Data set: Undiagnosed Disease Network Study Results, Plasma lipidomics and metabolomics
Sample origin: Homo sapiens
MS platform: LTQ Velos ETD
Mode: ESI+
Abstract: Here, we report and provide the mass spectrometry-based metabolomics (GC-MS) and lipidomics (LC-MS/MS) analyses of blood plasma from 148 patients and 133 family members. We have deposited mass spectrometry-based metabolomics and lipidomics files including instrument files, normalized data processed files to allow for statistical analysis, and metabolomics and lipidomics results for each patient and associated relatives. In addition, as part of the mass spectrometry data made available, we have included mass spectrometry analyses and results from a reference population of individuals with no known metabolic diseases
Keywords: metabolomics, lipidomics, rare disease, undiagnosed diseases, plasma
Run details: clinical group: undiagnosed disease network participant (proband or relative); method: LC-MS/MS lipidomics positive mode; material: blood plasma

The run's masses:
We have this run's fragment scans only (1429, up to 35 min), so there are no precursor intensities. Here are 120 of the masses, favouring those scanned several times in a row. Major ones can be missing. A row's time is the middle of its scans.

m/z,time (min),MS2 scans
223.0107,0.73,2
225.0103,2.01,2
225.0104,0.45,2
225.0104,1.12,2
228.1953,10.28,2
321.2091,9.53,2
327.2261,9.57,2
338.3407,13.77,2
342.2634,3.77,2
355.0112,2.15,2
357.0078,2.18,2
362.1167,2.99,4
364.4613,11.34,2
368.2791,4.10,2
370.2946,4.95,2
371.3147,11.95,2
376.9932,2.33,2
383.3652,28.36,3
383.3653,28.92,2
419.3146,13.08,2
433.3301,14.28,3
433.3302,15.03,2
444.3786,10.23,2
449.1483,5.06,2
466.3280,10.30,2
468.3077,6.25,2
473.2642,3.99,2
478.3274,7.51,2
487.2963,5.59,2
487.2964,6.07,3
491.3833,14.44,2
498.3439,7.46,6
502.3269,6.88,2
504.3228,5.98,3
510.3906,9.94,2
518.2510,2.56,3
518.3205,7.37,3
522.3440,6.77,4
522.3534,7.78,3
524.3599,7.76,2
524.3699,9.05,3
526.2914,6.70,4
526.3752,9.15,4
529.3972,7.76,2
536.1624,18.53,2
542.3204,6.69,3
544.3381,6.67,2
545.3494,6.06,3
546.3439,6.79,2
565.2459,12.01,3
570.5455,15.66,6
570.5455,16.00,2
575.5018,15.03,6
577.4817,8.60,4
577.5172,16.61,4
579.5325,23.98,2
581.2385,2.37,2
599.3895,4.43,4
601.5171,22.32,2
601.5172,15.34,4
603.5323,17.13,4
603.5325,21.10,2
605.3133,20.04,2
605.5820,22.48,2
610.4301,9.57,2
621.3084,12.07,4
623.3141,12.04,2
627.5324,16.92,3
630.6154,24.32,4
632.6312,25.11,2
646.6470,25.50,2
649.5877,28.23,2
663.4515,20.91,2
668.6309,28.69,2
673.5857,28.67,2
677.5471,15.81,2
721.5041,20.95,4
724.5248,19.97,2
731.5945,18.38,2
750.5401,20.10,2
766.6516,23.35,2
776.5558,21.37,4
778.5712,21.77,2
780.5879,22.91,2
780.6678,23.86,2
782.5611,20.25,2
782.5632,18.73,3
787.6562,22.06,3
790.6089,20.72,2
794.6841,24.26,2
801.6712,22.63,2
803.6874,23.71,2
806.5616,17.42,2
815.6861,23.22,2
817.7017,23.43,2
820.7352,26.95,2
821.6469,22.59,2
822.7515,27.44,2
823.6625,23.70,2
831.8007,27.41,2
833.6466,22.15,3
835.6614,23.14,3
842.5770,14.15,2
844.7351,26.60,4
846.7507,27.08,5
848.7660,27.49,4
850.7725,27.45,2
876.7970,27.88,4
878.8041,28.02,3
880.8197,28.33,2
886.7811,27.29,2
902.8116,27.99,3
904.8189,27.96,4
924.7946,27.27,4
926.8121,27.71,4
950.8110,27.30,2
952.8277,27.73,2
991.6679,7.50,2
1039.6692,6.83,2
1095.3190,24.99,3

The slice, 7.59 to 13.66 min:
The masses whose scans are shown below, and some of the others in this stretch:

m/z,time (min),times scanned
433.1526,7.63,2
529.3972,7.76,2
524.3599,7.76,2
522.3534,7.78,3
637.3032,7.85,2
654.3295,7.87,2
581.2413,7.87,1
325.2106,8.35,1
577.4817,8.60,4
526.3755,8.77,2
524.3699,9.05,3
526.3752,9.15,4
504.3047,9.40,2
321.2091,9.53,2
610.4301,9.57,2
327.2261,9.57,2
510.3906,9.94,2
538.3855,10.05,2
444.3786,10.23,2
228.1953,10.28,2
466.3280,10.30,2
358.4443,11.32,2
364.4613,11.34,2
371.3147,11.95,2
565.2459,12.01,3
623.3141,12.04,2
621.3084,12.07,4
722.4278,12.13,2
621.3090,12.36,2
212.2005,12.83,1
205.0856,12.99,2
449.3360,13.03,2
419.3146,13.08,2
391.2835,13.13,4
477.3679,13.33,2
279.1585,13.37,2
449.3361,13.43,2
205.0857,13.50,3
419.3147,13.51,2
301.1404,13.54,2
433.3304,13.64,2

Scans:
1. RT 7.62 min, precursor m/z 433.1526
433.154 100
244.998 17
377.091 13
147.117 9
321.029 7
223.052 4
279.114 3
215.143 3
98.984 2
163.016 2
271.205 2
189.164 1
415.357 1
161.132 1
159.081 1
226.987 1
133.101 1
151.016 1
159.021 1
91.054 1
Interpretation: Precursor loses C4H8 to 377.091. Low-mass fragments fit 161.132 C12H17+, 147.117 C11H15+. Formula candidates: C24H27NaO4P+ 0.11.

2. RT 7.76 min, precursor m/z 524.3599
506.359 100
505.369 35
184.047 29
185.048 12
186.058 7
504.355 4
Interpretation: Composition C26H53NO7P+; not identified further. What was isolated is the M+2 isotope of that ion.

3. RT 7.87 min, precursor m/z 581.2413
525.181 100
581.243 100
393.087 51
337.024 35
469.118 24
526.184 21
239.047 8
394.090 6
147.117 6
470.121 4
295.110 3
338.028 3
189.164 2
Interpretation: Precursor loses C4H8 to 525.181. Low-mass fragments fit 147.117 C11H15+.

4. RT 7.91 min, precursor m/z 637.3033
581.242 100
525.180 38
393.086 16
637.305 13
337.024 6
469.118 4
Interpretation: Ion formula probably C33H51O8P2+. This ion alone may not settle the call. (p = 0.67).
Annotated peaks: 393.086 = C15H23O8P2+; 469.118 = C21H27O8P2+; 525.180 = C25H35O8P2+; 581.242 = C29H43O8P2+ (C4H8 lost); 637.305 = precursor

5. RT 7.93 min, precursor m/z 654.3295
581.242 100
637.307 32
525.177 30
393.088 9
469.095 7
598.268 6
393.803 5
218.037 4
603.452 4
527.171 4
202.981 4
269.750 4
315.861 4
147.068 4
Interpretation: Ion formula probably C33H54NO8P2+. (p = 0.58).
Ranked candidates for C33H50O8P2 [M+NH4]+: CC(C)(C)c1ccc(OP2(=O)OCC3(CO2)COP(=O)(Oc2ccc(C(C)(C)C)cc2C(C)(C)C)OC3)c(C(C)(C)C)c1, p=0.33; something else, p=0.67
Annotated peaks: 525.177 = C25H35O8P2+; 581.242 = C29H43O8P2+ (C4H11N lost); 598.268 = C29H46NO8P2+ (C4H8 lost); 637.307 = C33H51O8P2+ (NH3 lost)

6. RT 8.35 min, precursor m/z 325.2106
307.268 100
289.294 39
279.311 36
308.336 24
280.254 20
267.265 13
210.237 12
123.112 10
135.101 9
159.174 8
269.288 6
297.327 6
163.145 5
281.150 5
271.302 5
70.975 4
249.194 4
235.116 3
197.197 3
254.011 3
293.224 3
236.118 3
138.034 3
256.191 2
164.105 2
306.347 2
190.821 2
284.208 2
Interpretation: Low-mass fragments fit 159.174 C10H23O+, 135.101 C6H15O3+.

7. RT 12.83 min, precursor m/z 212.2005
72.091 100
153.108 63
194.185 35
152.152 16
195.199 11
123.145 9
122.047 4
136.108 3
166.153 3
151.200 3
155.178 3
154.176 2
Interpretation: Ion formula probably C13H26NO+. This scan alone may not settle the call. Much of the strong signal is not assigned to this ion.

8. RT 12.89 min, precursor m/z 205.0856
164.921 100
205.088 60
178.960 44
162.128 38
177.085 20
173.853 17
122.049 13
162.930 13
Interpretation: Likely inorganic or metal-containing ion. (p = 0.80)

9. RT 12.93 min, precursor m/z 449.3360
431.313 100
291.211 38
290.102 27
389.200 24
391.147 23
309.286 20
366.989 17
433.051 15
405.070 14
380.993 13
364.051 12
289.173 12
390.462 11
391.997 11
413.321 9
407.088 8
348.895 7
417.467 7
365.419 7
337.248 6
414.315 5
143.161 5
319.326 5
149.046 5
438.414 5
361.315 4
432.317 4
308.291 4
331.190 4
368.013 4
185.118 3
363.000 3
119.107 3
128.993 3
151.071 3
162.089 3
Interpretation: Ion formula probably C26H45N2O4+. This scan alone may not settle the call. Much of the strong signal is not assigned to this ion.

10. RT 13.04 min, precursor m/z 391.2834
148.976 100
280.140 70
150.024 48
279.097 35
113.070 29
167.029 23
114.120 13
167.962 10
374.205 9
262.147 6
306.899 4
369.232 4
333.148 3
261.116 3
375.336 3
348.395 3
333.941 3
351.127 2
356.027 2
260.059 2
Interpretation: Ion formula probably C24H39O4+. This scan alone may not settle the call. Much of the strong signal is not assigned to this ion.

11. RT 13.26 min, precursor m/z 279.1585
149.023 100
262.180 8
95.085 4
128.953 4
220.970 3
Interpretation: C16H23O4+; most likely C16H22O4 as [M+H]+. No structure assigned. (p = 0.98).
Annotated peaks: 95.085 = C7H11+; 149.023 = C8H5O3+

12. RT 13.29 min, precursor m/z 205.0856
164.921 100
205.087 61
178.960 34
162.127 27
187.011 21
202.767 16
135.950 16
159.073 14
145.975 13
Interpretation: Likely inorganic or metal-containing ion. This scan alone may not settle the call. (p = 0.78)

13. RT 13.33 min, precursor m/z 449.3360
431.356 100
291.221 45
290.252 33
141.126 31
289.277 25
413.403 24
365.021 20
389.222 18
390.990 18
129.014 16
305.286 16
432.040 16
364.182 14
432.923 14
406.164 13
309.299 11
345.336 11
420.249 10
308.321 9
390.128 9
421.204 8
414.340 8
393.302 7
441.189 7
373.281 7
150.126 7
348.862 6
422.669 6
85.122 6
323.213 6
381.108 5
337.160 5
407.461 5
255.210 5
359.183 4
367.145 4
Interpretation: Ion formula probably C26H45N2O4+. This scan alone may not settle the call. Much of the strong signal is not assigned to this ion.

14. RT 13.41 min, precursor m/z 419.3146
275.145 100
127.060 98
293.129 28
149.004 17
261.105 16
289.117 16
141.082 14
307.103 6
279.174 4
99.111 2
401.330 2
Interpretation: Ion formula probably C26H43O4+. This scan alone may not settle the call. Much of the strong signal is not assigned to this ion.

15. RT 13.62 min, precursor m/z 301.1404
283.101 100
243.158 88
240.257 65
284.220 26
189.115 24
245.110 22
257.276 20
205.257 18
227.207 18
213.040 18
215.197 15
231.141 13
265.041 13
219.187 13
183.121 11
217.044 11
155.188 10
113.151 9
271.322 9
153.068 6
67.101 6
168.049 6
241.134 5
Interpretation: Ion formula probably C16H22NaO4+. This scan alone may not settle the call. Much of the strong signal is not assigned to this ion.

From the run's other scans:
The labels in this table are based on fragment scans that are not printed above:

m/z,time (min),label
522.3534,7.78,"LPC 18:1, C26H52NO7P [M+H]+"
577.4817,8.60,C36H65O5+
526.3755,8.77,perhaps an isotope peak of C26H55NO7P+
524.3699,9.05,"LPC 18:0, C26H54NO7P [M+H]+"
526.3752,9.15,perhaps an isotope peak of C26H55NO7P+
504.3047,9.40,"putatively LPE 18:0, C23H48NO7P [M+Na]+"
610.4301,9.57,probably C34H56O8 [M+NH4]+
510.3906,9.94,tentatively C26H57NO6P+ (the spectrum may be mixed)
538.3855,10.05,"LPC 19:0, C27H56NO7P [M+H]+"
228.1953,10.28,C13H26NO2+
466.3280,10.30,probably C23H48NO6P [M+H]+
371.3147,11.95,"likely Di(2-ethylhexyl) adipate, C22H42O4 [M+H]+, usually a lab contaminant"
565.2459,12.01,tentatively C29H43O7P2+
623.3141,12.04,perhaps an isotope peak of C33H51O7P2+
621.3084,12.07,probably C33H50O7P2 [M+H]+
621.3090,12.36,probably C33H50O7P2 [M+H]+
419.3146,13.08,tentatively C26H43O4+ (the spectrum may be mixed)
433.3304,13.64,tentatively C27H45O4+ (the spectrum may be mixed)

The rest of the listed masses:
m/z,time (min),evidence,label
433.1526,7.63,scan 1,unassigned
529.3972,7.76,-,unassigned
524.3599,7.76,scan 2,perhaps an isotope peak of C26H53NO7P+
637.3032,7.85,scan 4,tentatively C33H51O8P2+
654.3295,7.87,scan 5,tentatively C33H54NO8P2+
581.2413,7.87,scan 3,unassigned
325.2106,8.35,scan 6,unassigned
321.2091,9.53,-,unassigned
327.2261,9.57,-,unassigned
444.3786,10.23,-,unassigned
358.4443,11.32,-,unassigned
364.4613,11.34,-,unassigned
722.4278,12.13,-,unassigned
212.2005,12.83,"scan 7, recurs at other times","tentatively C13H26NO+ (the spectrum may be mixed) (perhaps background, or a peak's tail)"
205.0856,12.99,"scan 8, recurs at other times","probably an inorganic or metal-containing ion (perhaps background, or a peak's tail)"
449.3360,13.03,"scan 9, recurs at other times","tentatively C26H45N2O4+ (the spectrum may be mixed) (perhaps background, or a peak's tail)"
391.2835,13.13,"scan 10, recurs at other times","tentatively C24H39O4+ (the spectrum may be mixed) (perhaps background, or a peak's tail)"
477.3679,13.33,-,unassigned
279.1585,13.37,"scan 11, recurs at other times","probably C16H22O4 [M+H]+ (perhaps background, or a peak's tail)"
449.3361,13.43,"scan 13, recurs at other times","tentatively C26H45N2O4+ (the spectrum may be mixed) (perhaps background, or a peak's tail)"
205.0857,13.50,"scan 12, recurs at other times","probably an inorganic or metal-containing ion (perhaps background, or a peak's tail)"
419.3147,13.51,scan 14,tentatively C26H43O4+ (the spectrum may be mixed)
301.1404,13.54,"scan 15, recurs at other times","tentatively C16H22NaO4+ (the spectrum may be mixed) (perhaps background, or a peak's tail)"